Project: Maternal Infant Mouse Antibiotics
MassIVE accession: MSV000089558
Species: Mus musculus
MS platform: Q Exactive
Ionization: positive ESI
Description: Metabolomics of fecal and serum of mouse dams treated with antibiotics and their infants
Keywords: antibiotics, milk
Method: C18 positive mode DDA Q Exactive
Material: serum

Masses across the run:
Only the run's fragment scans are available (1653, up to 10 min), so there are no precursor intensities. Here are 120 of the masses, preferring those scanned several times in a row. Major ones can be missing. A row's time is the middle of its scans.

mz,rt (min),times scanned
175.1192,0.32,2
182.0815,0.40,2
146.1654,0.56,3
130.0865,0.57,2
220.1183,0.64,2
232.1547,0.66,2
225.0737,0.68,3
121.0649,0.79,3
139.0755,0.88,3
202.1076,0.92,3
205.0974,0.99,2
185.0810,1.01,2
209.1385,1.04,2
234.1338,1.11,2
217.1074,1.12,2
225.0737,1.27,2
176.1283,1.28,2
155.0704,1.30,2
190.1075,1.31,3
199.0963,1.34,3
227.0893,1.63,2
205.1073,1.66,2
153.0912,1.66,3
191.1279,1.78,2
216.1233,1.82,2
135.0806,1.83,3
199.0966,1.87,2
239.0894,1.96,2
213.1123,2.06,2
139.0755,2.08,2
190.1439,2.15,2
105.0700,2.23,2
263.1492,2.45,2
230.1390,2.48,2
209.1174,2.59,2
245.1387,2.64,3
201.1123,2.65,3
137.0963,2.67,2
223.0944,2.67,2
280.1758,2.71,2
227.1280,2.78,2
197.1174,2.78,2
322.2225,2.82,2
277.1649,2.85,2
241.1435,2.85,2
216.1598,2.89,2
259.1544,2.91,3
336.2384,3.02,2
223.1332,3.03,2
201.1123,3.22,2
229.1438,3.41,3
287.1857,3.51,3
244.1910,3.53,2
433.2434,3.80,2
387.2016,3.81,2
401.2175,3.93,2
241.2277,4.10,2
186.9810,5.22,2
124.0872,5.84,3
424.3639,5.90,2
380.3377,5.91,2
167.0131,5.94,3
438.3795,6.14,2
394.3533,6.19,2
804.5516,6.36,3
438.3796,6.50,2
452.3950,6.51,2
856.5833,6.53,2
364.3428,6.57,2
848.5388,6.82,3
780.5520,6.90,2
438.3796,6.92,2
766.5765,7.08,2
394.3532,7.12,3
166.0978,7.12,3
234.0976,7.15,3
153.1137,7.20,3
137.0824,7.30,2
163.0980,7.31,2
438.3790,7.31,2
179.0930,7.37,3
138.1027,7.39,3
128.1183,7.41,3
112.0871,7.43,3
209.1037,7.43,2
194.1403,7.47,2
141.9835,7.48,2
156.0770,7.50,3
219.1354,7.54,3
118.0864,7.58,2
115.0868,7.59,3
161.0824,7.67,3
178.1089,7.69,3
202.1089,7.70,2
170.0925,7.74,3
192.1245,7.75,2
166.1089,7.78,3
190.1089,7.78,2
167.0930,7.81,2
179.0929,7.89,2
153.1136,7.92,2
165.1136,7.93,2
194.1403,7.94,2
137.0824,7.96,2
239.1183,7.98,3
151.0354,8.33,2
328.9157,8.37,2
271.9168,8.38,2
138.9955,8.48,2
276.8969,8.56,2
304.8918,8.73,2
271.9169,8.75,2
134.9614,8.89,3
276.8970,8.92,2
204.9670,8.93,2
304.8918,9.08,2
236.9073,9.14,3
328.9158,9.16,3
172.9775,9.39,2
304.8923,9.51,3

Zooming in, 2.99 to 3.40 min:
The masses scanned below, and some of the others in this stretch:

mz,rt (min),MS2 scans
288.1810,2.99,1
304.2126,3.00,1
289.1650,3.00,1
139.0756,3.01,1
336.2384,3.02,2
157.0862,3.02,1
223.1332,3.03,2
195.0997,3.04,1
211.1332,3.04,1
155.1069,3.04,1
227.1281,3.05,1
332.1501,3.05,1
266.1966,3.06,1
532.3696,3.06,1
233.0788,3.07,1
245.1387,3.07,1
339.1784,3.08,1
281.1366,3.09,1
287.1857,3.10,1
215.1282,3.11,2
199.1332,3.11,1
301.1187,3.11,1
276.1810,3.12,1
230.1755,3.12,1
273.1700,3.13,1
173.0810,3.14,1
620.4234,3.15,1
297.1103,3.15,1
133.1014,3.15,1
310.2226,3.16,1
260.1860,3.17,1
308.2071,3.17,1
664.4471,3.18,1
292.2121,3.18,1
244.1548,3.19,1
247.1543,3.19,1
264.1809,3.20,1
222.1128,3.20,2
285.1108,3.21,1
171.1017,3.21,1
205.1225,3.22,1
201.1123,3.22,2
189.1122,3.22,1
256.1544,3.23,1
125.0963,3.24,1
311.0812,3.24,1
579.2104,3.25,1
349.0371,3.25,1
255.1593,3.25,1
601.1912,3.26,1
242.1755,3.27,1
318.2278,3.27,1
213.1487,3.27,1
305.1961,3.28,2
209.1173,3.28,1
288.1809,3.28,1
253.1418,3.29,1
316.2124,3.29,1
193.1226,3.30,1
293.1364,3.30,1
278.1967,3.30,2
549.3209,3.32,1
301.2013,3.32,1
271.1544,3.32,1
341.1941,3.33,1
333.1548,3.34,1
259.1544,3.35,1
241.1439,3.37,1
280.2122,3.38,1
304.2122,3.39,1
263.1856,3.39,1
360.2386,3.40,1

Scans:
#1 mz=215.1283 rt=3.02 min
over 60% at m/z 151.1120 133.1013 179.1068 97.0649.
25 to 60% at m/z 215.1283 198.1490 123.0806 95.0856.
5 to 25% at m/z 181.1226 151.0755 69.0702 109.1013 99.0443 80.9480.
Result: Ion formula C11H19O4+; adduct and structure open. This scan alone may not settle the call.
Annotated peaks: 69.0702 C5H9+ | 95.0856 C7H11+ | 97.0649 C6H9O+ | 99.0443 C5H7O2+ | 109.1013 C8H13+ | 123.0806 C8H11O+ (C3H8O3 lost) | 133.1013 C10H13+ | 151.0755 C9H11O2+ | 151.1120 C10H15O+ (CH2O2 + H2O lost) | 179.1068 C11H15O2+ (2 H2O lost) | 215.1283 C11H19O4+ (precursor)

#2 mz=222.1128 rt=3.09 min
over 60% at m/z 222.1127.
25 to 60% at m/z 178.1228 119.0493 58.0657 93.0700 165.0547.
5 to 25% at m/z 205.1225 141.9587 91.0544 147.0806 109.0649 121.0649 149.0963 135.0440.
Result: Ion formula C12H16NO3+; adduct and structure open.
Annotated peaks: 58.0657 C3H8N+ | 91.0544 C7H7+ | 93.0700 C7H9+ | 109.0649 C7H9O+ | 119.0493 C8H7O+ | 121.0649 C8H9O+ | 135.0440 C8H7O2+ (C4H9NO lost) | 147.0806 C10H11O+ (C2H5NO2 lost) | 149.0963 C10H13O+ (C2H3NO2 lost) | 165.0547 C9H9O3+ (C3H7N lost) | 178.1228 C11H16NO+ (CO2 lost) | 222.1127 C12H16NO3+ (precursor)

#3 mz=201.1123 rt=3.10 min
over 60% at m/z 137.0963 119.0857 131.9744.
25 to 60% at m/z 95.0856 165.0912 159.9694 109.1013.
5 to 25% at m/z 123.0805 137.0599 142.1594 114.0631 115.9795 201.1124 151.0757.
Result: C10H17O4+; most likely C10H16O4 as [M+H]+. No structure assigned.
Annotated peaks: 95.0856 C7H11+ | 109.1013 C8H13+ (C2H4O4 lost) | 119.0857 C9H11+ | 123.0805 C8H11O+ (C2H6O3 lost) | 137.0599 C8H9O2+ | 137.0963 C9H13O+ (CH2O2 + H2O lost) | 151.0757 C9H11O2+ | 165.0912 C10H13O2+ (2 H2O lost) | 201.1124 C10H17O4+ (precursor)

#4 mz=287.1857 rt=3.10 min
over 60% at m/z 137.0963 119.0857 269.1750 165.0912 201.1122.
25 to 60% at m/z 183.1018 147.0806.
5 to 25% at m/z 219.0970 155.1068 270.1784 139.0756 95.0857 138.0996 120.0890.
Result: C15H27O5+; most likely C15H26O5 as [M+H]+. No structure assigned.
Annotated peaks: 95.0857 C7H11+ | 119.0857 C9H11+ | 137.0963 C9H13O+ | 139.0756 C8H11O2+ | 147.0806 C10H11O+ | 155.1068 C9H15O2+ | 183.1018 C10H15O3+ | 201.1122 C10H17O4+ (C5H10O lost) | 269.1750 C15H25O4+ (H2O lost)

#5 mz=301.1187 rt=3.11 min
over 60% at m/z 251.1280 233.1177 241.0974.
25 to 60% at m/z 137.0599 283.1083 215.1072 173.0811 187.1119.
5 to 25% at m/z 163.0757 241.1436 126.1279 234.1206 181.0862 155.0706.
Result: Tentative composition C16H17N2O4+.
Annotated peaks: 137.0599 C8H9O2+ | 155.0706 C8H11O3+ | 163.0757 C10H11O2+ | 173.0811 C8H13O4+ | 181.0862 C10H13O3+ | 187.1119 C13H15O+ | 215.1072 C14H15O2+ (C2H2N2O2 lost) | 233.1177 C14H17O3+ (C2N2O lost) | 241.0974 C14H13N2O2+ (C2H4O2 lost) | 283.1083 C16H15N2O3+ (H2O lost)

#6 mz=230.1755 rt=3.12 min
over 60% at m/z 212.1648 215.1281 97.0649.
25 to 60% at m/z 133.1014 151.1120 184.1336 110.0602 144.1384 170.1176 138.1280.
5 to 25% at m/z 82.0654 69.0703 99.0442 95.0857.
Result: Ion formula C12H24NO3+; adduct and structure open.
Annotated peaks: 69.0703 C5H9+ | 95.0857 C7H11+ | 97.0649 C6H9O+ | 99.0442 C5H7O2+ | 133.1014 C10H13+ | 151.1120 C10H15O+ | 170.1176 C9H16NO2+ (C3H8O lost) | 184.1336 C10H18NO2+ (C2H6O lost) | 212.1648 C12H22NO2+ (H2O lost)

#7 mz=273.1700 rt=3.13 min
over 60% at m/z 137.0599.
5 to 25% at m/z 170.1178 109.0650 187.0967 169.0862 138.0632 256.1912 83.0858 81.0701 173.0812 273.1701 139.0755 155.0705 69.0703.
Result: C14H25O5+; most likely C14H24O5 as [M+H]+. No structure assigned.
Annotated peaks: 69.0703 C5H9+ | 81.0701 C6H9+ | 83.0858 C6H11+ | 109.0650 C7H9O+ | 137.0599 C8H9O2+ | 139.0755 C8H11O2+ | 155.0705 C8H11O3+ | 169.0862 C9H13O3+ | 173.0812 C8H13O4+ | 187.0967 C9H15O4+ (C5H10O lost) | 273.1701 C14H25O5+ (precursor)

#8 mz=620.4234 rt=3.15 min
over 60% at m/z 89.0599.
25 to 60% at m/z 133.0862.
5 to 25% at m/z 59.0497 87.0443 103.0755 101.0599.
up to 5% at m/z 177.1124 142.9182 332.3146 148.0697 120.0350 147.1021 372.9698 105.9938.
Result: C28H62NO13+; most likely C28H58O13 as [M+NH4]+. No structure assigned. Class: Organooxygen compounds.
Annotated peaks: 59.0497 C3H7O+ | 87.0443 C4H7O2+ | 89.0599 C4H9O2+ | 101.0599 C5H9O2+ | 103.0755 C5H11O2+ | 133.0862 C6H13O3+ | 177.1124 C8H17O4+

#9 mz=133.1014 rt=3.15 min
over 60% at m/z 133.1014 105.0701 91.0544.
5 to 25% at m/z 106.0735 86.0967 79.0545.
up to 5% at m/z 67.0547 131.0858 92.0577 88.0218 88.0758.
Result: Ion formula C10H13+; adduct and structure open. May be an in-source fragment.
Annotated peaks: 67.0547 C5H7+ (C5H6 lost) | 79.0545 C6H7+ (C4H6 lost) | 91.0544 C7H7+ (C3H6 lost) | 105.0701 C8H9+ (C2H4 lost) | 133.1014 C10H13+ (precursor)

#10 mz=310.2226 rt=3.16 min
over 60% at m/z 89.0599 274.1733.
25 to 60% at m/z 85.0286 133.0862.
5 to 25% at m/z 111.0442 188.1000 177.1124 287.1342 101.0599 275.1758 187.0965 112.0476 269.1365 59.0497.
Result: C14H32NO6+; most likely C14H28O6 as [M+NH4]+. No structure assigned.
Annotated peaks: 59.0497 C3H7O+ | 85.0286 C4H5O2+ | 89.0599 C4H9O2+ | 101.0599 C5H9O2+ | 111.0442 C6H7O2+ | 133.0862 C6H13O3+ | 177.1124 C8H17O4+

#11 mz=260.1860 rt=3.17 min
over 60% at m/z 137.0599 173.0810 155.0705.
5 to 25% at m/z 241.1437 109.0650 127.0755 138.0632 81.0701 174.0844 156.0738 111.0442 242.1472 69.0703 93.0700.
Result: C13H26NO4+; most likely C13H22O4 as [M+NH4]+. No structure assigned.
Annotated peaks: 69.0703 C5H9+ | 81.0701 C6H9+ | 93.0700 C7H9+ | 109.0650 C7H9O+ | 111.0442 C6H7O2+ | 127.0755 C7H11O2+ | 137.0599 C8H9O2+ | 173.0810 C8H13O4+ (C5H13N lost)

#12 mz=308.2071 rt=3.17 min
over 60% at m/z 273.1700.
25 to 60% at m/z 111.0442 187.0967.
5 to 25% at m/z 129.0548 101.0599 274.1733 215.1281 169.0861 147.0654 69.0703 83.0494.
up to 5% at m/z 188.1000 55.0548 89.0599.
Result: C14H30NO6+; most likely C14H26O6 as [M+NH4]+. No structure assigned. Class: Fatty Acyls.
Annotated peaks: 69.0703 C5H9+ | 83.0494 C5H7O+ | 101.0599 C5H9O2+ | 111.0442 C6H7O2+ | 129.0548 C6H9O3+ | 147.0654 C6H11O4+ | 169.0861 C9H13O3+ | 215.1281 C11H19O4+ | 273.1700 C14H25O5+ (H2O + NH3 lost)

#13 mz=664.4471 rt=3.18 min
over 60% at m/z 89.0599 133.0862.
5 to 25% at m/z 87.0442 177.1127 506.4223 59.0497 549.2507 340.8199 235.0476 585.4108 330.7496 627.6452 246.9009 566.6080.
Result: C30H66NO14+; most likely C30H62O14 as [M+NH4]+. No structure assigned. Class: Organooxygen compounds.
Ranked candidates for C30H62O14 [M+NH4]+: CCCCOCCOCCOCCOCCOCCOCCOCCOCCOCCOCCOCCOCCOCCO (in silico) (0.10) | CC(C)COCCOCCOCCOCCOCCOCCOCCOCCOCCOCCOCCOCCOCCO (0.06) | CC(C)(C)OCCOCCOCCOCCOCCOCCOCCOCCOCCOCCOCCOCCOCCO (in silico) (0.04) | not listed (0.80)
Annotated peaks: 59.0497 C3H7O+ | 87.0442 C4H7O2+ | 89.0599 C4H9O2+ | 133.0862 C6H13O3+ | 177.1127 C8H17O4+

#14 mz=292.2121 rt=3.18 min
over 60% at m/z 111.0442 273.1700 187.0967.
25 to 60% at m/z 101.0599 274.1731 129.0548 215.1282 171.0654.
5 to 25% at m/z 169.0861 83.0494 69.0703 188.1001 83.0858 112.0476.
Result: Tentative composition C14H30NO5+.
Annotated peaks: 69.0703 C5H9+ | 83.0494 C5H7O+ | 83.0858 C6H11+ | 101.0599 C5H9O2+ | 111.0442 C6H7O2+ | 129.0548 C6H9O3+ | 215.1282 C11H19O4+

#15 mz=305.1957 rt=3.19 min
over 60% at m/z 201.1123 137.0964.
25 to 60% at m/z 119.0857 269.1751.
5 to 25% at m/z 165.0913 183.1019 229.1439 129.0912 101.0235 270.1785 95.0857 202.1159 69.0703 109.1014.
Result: Tentative composition C15H29O6+. This ion alone may not settle the call.
Annotated peaks: 69.0703 C5H9+ | 95.0857 C7H11+ | 101.0235 C4H5O3+ | 109.1014 C8H13+ | 119.0857 C9H11+ | 129.0912 C7H13O2+ | 137.0964 C9H13O+ | 165.0913 C10H13O2+ | 201.1123 C10H17O4+ | 229.1439 C12H21O4+ (C3H8O2 lost) | 269.1751 C15H25O4+ (2 H2O lost)

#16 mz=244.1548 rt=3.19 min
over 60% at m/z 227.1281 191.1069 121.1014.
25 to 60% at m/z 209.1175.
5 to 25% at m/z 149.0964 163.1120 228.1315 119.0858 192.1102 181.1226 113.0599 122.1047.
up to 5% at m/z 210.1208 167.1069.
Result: Ion formula C12H22NO4+; adduct and structure open.
Annotated peaks: 113.0599 C6H9O2+ | 119.0858 C9H11+ | 121.1014 C9H13+ | 149.0964 C10H13O+ | 163.1120 C11H15O+ | 167.1069 C10H15O2+ (C2H7NO2 lost) | 181.1226 C11H17O2+ (CH5NO2 lost) | 191.1069 C12H15O2+ (2 H2O + NH3 lost) | 209.1175 C12H17O3+ (H2O + NH3 lost) | 227.1281 C12H19O4+ (NH3 lost)

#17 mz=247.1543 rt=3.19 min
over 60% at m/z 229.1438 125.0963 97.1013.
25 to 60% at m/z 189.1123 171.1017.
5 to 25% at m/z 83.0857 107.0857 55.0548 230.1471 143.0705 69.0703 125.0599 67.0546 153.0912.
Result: Level 3: related to the [M+H]+ ion of Azelaic acid, O=C(O)CCCCCCCC(=O)O, with +C3H6O (+58.0419 Da). That gives C12H22O5 ([M+H]+). Treat the relationship as a lead only.
Annotated peaks: 55.0548 C4H7+ | 67.0546 C5H7+ | 69.0703 C5H9+ | 83.0857 C6H11+ | 97.1013 C7H13+ | 107.0857 C8H11+ | 125.0963 C8H13O+ | 153.0912 C9H13O2+ | 171.1017 C9H15O3+ (C3H8O2 lost) | 229.1438 C12H21O4+ (H2O lost)

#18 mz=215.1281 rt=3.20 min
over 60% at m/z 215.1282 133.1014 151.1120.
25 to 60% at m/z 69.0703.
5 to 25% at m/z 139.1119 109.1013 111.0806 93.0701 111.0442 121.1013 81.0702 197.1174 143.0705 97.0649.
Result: Ion formula C11H19O4+; adduct and structure open.
Annotated peaks: 69.0703 C5H9+ | 81.0702 C6H9+ | 93.0701 C7H9+ | 97.0649 C6H9O+ | 109.1013 C8H13+ | 111.0442 C6H7O2+ | 111.0806 C7H11O+ | 121.1013 C9H13+ (C2H6O4 lost) | 133.1014 C10H13+ | 139.1119 C9H15O+ (C2H4O3 lost) | 143.0705 C7H11O3+ (C4H8O lost) | 151.1120 C10H15O+ (CH2O2 + H2O lost) | 197.1174 C11H17O3+ (H2O lost) | 215.1282 C11H19O4+ (precursor)

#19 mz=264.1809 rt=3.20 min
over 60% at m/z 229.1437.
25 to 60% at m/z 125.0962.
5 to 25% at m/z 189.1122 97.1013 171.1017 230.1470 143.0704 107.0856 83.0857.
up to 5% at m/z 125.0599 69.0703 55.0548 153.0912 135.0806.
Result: Elutes with scan 17, and together they fit one molecule, C12H22O5, as [M+H]+ there and [M+NH4]+ here. Tentatively 9-(3-hydroxypropoxy)-9-oxononanoic acid, O=C(O)CCCCCCCC(=O)OCCCO or a related isomer (C12H22O5, [M+NH4]+).
Ranked candidates for C12H22O5 [M+NH4]+: 9-(3-hydroxypropoxy)-9-oxononanoic acid, O=C(O)CCCCCCCC(=O)OCCCO (0.31) | 9-(2-hydroxypropoxy)-9-oxononanoic acid, CC(O)COC(=O)CCCCCCCC(=O)O (0.19) | not listed (0.50)
Annotated peaks: 55.0548 C4H7+ | 69.0703 C5H9+ | 83.0857 C6H11+ | 97.1013 C7H13+ | 107.0856 C8H11+ | 125.0599 C7H9O2+ | 125.0962 C8H13O+ | 143.0704 C7H11O3+ | 171.1017 C9H15O3+ | 189.1122 C9H17O4+ (C3H9NO lost) | 229.1437 C12H21O4+ (H2O + NH3 lost)

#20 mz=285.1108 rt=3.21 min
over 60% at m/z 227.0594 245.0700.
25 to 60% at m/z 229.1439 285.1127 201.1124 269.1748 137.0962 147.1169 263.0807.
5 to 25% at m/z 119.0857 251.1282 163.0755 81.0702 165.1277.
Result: Comes out with scan 19, and the two masses fit one molecule, C12H22O5, as [M+NH4]+ there and [M+K]+ here. Going by this scan only: By mass alone: 165.1277 C11H17O+, 147.1169 C11H15+, 137.0962 C9H13O+, 119.0857 C9H11+, 81.0702 C6H9+.

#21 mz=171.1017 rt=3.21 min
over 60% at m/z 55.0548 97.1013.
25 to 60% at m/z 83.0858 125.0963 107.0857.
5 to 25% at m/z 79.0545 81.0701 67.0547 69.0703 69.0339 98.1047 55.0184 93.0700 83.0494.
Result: Ion formula C9H15O3+; adduct and structure open. Class: Lactones.
Annotated peaks: 55.0184 C3H3O+ | 55.0548 C4H7+ | 67.0547 C5H7+ | 69.0339 C4H5O+ | 69.0703 C5H9+ | 79.0545 C6H7+ (C3H8O3 lost) | 81.0701 C6H9+ (C3H6O3 lost) | 83.0494 C5H7O+ (C4H8O2 lost) | 83.0858 C6H11+ (C3H4O3 lost) | 93.0700 C7H9+ (C2H6O3 lost) | 97.1013 C7H13+ (C2H2O3 lost) | 107.0857 C8H11+ (CH2O2 + H2O lost) | 125.0963 C8H13O+ (CH2O2 lost)

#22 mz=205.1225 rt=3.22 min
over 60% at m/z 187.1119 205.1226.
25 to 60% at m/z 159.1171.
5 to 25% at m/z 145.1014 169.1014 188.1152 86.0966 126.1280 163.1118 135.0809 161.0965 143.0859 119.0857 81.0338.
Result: C13H17O2+; most likely C13H16O2 as [M+H]+. No structure assigned.
Annotated peaks: 81.0338 C5H5O+ | 119.0857 C9H11+ (C4H6O2 lost) | 135.0809 C9H11O+ (C4H6O lost) | 143.0859 C11H11+ (C2H6O2 lost) | 145.1014 C11H13+ (C2H4O2 lost) | 159.1171 C12H15+ (CH2O2 lost) | 161.0965 C11H13O+ (C2H4O lost) | 163.1118 C11H15O+ (C2H2O lost) | 169.1014 C13H13+ (2 H2O lost) | 187.1119 C13H15O+ (H2O lost) | 205.1226 C13H17O2+ (precursor)

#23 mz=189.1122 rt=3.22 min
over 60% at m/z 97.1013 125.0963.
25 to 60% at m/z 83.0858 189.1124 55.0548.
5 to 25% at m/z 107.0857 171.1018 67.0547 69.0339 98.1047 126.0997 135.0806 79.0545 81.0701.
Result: Ion formula C9H17O4+; adduct and structure open. Class: Fatty Acyls. May be an in-source fragment.
Annotated peaks: 55.0548 C4H7+ | 67.0547 C5H7+ | 69.0339 C4H5O+ | 79.0545 C6H7+ | 81.0701 C6H9+ | 83.0858 C6H11+ | 97.1013 C7H13+ (C2H4O4 lost) | 107.0857 C8H11+ | 125.0963 C8H13O+ (CH2O2 + H2O lost) | 135.0806 C9H11O+ (3 H2O lost) | 171.1018 C9H15O3+ (H2O lost) | 189.1124 C9H17O4+ (precursor)

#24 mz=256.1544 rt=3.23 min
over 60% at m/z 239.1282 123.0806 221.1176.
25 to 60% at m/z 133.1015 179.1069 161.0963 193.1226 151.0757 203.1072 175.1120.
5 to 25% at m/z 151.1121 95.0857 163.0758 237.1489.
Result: C13H22NO4+; most likely C13H18O4 as [M+NH4]+. No structure assigned.
Annotated peaks: 95.0857 C7H11+ | 123.0806 C8H11O+ | 133.1015 C10H13+ | 151.0757 C9H11O2+ | 151.1121 C10H15O+ | 161.0963 C11H13O+ | 163.0758 C10H11O2+ | 175.1120 C12H15O+ | 179.1069 C11H15O2+ (C2H7NO2 lost) | 193.1226 C12H17O2+ (CH5NO2 lost) | 203.1072 C13H15O2+ (2 H2O + NH3 lost) | 221.1176 C13H17O3+ (H2O + NH3 lost) | 239.1282 C13H19O4+ (NH3 lost)

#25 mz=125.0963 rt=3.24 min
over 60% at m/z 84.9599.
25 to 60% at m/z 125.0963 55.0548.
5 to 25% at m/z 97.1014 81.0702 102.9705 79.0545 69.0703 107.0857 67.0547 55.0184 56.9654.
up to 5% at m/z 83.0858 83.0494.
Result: C8H13O+; most likely C8H12O as [M+H]+. No structure assigned.

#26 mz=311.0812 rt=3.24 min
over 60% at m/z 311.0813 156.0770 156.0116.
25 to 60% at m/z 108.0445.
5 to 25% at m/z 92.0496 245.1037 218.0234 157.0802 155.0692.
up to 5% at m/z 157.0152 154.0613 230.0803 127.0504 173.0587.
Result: Sulfadimethoxine, C12H14N4O4S, [M+H]+, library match (level 2). SMILES COc1cc(NS(=O)(=O)c2ccc(N)cc2)nc(OC)n1 Could also be Sulfadoxine (COc1ncnc(NS(=O)(=O)c2ccc(N)cc2)c1OC). Class: Benzenoids > Benzene and substituted derivatives.
Annotated peaks: 92.0496 C6H6N+ | 108.0445 C6H6NO+ | 127.0504 C5H7N2O2+ | 154.0613 C6H8N3O2+ | 156.0116 C6H6NO2S+ | 156.0770 C6H10N3O2+ | 218.0234 C6H8N3O4S+ (C6H7N lost) | 245.1037 C12H13N4O2+ (H2O2S lost) | 311.0813 C12H15N4O4S+ (precursor)

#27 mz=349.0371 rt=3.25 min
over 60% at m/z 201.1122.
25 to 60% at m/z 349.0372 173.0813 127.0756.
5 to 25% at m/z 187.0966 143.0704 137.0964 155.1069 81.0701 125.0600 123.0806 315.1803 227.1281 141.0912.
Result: Elutes with scan 26, and the two masses fit one molecule, C12H14N4O4S, as [M+H]+ there and [M+K]+ here. That would make the ion C12H14KN4O4S+.

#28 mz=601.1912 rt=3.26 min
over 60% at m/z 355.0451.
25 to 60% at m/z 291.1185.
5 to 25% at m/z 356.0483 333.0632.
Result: Tentative composition C26H42KO9S2+. This ion alone may not settle the call.

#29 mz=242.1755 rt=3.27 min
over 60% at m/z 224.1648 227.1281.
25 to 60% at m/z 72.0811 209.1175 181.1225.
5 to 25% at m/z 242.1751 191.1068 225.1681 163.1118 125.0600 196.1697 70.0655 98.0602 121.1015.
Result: C13H24NO3+; most likely C13H23NO3 as [M+H]+. No structure assigned.
Annotated peaks: 70.0655 C4H8N+ | 72.0811 C4H10N+ | 98.0602 C5H8NO+ | 121.1015 C9H13+ | 125.0600 C7H9O2+ | 163.1118 C11H15O+ | 181.1225 C11H17O2+ (C2H7NO lost) | 196.1697 C12H22NO+ (CH2O2 lost) | 224.1648 C13H22NO2+ (H2O lost) | 242.1751 C13H24NO3+ (precursor)

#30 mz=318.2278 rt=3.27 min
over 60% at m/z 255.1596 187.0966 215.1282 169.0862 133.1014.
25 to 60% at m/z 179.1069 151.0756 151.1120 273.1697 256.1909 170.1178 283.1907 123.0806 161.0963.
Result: Tentative composition C16H32NO5+.
Annotated peaks: 123.0806 C8H11O+ | 133.1014 C10H13+ | 151.0756 C9H11O2+ | 151.1120 C10H15O+ | 161.0963 C11H13O+ | 169.0862 C9H13O3+ | 170.1178 C9H16NO2+ | 187.0966 C9H15O4+ | 215.1282 C11H19O4+ | 255.1596 C14H23O4+ | 256.1909 C14H26NO3+ (C2H6O2 lost) | 273.1697 C14H25O5+ (C2H7N lost) | 283.1907 C16H27O4+ (H2O + NH3 lost)

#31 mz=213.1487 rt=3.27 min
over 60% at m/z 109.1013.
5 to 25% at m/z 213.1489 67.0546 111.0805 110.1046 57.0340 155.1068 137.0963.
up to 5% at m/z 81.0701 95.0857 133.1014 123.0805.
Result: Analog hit: FA 9:2 | [M+H]+ | delta +58.0419 | +C3H6O. Likely C12H20O3, observed as [M+H]+. The formula is firmer than the structure.
Annotated peaks: 57.0340 C3H5O+ | 67.0546 C5H7+ | 81.0701 C6H9+ | 95.0857 C7H11+ | 109.1013 C8H13+ | 111.0805 C7H11O+ | 137.0963 C9H13O+ (C3H8O2 lost) | 155.1068 C9H15O2+ (C3H6O lost) | 213.1489 C12H21O3+ (precursor)

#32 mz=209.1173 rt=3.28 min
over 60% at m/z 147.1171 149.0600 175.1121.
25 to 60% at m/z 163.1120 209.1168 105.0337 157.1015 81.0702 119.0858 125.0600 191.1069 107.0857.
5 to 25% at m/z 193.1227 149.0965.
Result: Ion formula C12H17O3+; adduct and structure open.
Annotated peaks: 81.0702 C6H9+ | 105.0337 C7H5O+ | 107.0857 C8H11+ | 119.0858 C9H11+ (C3H6O3 lost) | 125.0600 C7H9O2+ (C5H8O lost) | 147.1171 C11H15+ (CH2O3 lost) | 149.0600 C9H9O2+ (C3H8O lost) | 149.0965 C10H13O+ (C2H4O2 lost) | 163.1120 C11H15O+ (CH2O2 lost) | 191.1069 C12H15O2+ (H2O lost) | 209.1168 C12H17O3+ (precursor)

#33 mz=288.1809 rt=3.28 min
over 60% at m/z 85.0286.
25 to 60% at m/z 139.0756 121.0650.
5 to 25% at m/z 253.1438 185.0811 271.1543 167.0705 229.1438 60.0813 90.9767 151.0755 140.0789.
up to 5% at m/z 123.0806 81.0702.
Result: CAR 7:1;O, C14H25NO5, [M+H]+; acylcarnitine by its class-specific fragments.
Annotated peaks: 60.0813 C3H10N+ | 81.0702 C6H9+ | 85.0286 C4H5O2+ | 121.0650 C8H9O+ | 123.0806 C8H11O+ | 139.0756 C8H11O2+ | 151.0755 C9H11O2+ | 185.0811 C9H13O4+ | 229.1438 C12H21O4+ (C2H5NO lost) | 253.1438 C14H21O4+ (H2O + NH3 lost) | 271.1543 C14H23O5+ (NH3 lost)

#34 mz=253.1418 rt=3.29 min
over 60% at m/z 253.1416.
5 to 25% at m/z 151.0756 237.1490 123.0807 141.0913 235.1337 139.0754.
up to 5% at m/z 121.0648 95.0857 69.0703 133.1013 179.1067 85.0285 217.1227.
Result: Tentative composition C12H22NaO4+. This spectrum alone may not be enough to confirm it.
Annotated peaks: 69.0703 C5H9+ | 85.0285 C4H5O2+ | 95.0857 C7H11+ | 121.0648 C8H9O+ | 123.0807 C8H11O+ | 133.1013 C10H13+ | 139.0754 C8H11O2+ | 141.0913 C8H13O2+ | 151.0756 C9H11O2+ | 179.1067 C11H15O2+ | 253.1416 C12H22NaO4+ (precursor)

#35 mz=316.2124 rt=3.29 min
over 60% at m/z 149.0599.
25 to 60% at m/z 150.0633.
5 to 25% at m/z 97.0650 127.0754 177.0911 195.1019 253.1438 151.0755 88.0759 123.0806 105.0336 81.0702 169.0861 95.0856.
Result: Tentative composition C16H30NO5+.
Ranked candidates for C16H26O5 [M+NH4]+: Artemether, COC1OC2OC3(C)CCC4C(C)CCC(C1C)C24OO3 (0.22) | CCCCCC(=O)CCC1C(O)CC(=O)C1CCC(=O)O (0.04) | 13,14-dihydro-15-keto-tetranor Prostaglandin D2, CCCCCC(=O)CCC1C(=O)CC(O)C1CCC(=O)O (0.04) | not listed (0.70)
Annotated peaks: 81.0702 C6H9+ | 88.0759 C4H10NO+ | 95.0856 C7H11+ | 97.0650 C6H9O+ | 105.0336 C7H5O+ | 123.0806 C8H11O+ | 127.0754 C7H11O2+ | 149.0599 C9H9O2+ | 151.0755 C9H11O2+ | 169.0861 C9H13O3+ | 253.1438 C14H21O4+

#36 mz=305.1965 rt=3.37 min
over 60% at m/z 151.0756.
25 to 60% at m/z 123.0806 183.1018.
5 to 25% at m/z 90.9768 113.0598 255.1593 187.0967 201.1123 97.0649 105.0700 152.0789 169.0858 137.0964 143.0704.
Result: C15H29O6+; most likely C15H28O6 as [M+H]+. No structure assigned.
Annotated peaks: 97.0649 C6H9O+ | 105.0700 C8H9+ | 113.0598 C6H9O2+ | 123.0806 C8H11O+ | 137.0964 C9H13O+ | 143.0704 C7H11O3+ | 151.0756 C9H11O2+ | 187.0967 C9H15O4+ | 201.1123 C10H17O4+ | 255.1593 C14H23O4+

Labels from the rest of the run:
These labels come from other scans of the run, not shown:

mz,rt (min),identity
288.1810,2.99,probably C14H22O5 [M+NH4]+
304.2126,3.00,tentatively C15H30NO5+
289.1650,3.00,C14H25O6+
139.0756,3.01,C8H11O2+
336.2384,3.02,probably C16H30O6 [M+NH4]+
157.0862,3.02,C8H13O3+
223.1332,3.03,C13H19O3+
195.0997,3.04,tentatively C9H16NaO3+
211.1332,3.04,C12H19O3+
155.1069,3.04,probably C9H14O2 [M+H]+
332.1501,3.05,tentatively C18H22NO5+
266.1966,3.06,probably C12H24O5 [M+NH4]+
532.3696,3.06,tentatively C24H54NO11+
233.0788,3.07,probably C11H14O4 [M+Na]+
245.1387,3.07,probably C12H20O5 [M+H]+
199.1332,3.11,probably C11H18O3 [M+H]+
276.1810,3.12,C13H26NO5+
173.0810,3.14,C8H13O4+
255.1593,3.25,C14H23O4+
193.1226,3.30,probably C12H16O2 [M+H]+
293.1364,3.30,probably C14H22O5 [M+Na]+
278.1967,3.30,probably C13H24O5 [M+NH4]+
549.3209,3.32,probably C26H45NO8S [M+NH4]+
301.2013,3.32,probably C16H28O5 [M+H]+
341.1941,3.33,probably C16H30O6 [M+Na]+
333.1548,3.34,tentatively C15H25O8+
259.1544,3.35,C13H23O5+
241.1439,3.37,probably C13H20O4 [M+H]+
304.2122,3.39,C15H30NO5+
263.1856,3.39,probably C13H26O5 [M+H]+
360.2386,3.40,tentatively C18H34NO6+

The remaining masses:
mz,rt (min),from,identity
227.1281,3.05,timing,probably [M+H-H2O]+ of the molecule that gives 245.1387 (C12H20O5)
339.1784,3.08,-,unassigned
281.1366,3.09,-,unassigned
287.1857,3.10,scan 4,probably C15H26O5 [M+H]+
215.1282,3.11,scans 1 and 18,probably C11H19O4+
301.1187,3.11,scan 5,tentatively C16H17N2O4+
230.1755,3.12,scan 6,C12H24NO3+
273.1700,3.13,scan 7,probably C14H24O5 [M+H]+
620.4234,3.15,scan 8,probably C28H58O13 [M+NH4]+
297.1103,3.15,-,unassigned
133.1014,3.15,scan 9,C10H13+
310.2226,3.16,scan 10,probably C14H28O6 [M+NH4]+
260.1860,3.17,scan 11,probably C13H22O4 [M+NH4]+
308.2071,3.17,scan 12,probably C14H26O6 [M+NH4]+
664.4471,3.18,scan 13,probably C30H62O14 [M+NH4]+
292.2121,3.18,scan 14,tentatively C14H30NO5+
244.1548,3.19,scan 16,C12H22NO4+
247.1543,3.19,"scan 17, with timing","probably [M+H]+ of the molecule that gives 264.1809 (tentatively 9-(3-hydroxypropoxy)-9-oxononanoic acid or an isomer), usually a lab contaminant"
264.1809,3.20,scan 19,"tentatively 9-(3-hydroxypropoxy)-9-oxononanoic acid or an isomer, C12H22O5 [M+NH4]+, usually a lab contaminant"
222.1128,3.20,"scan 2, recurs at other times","C12H16NO3+ (perhaps background, or a peak's tail)"
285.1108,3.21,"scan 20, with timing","probably [M+K]+ of the molecule that gives 264.1809 (tentatively 9-(3-hydroxypropoxy)-9-oxononanoic acid or an isomer), usually a lab contaminant"
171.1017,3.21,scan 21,C9H15O3+
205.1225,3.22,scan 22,probably C13H16O2 [M+H]+
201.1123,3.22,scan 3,probably C10H16O4 [M+H]+
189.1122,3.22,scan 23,C9H17O4+
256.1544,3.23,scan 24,probably C13H18O4 [M+NH4]+
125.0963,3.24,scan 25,probably C8H12O [M+H]+
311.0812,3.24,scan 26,"putatively Sulfadimethoxine or an isomer, C12H14N4O4S [M+H]+, often an added standard"
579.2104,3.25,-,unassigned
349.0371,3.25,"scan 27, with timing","probably [M+K]+ of the molecule that gives 311.0812 (putatively Sulfadimethoxine or an isomer), often an added standard"
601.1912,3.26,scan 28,tentatively C26H42KO9S2+
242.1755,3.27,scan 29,probably C13H23NO3 [M+H]+
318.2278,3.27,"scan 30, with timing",probably [M+NH4]+ of the molecule that gives 301.2013 (C16H28O5)
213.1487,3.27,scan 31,probably C12H20O3 [M+H]+
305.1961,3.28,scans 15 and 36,probably C15H28O6 [M+H]+
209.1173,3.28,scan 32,C12H17O3+
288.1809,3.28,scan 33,"CAR 7:1;O, C14H25NO5 [M+H]+"
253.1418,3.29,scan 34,tentatively C12H22NaO4+
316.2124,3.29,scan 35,tentatively C16H30NO5+
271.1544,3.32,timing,probably [M+H-NH3]+ of the molecule that gives 288.1809 (CAR 7:1;O)
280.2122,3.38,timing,probably [M+NH4]+ of the molecule that gives 263.1856 (C13H26O5)

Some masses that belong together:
- At 3.07 min, 2 masses probably come from one molecule, C12H20O5: 245.1387 [M+H]+ and 227.1281 [M+H-H2O]+.
- At 3.20 min, 3 masses probably come from one molecule, tentatively 9-(3-hydroxypropoxy)-9-oxononanoic acid or an isomer (C12H22O5), usually a lab contaminant: 264.1809 [M+NH4]+, 247.1543 [M+H]+ and 285.1108 [M+K]+.
- At 3.24 min, 2 masses probably come from one molecule, putatively Sulfadimethoxine or an isomer (C12H14N4O4S), often an added standard: 311.0812 [M+H]+ and 349.0371 [M+K]+.
- At 3.28 min, 2 masses probably come from one molecule, CAR 7:1;O (C14H25NO5): 288.1809 [M+H]+ and 271.1544 [M+H-NH3]+.
- At 3.32 min, 2 masses probably come from one molecule, C16H28O5: 301.2013 [M+H]+ and 318.2278 [M+NH4]+.
- At 3.39 min, 2 masses probably come from one molecule, C13H26O5: 263.1856 [M+H]+ and 280.2122 [M+NH4]+.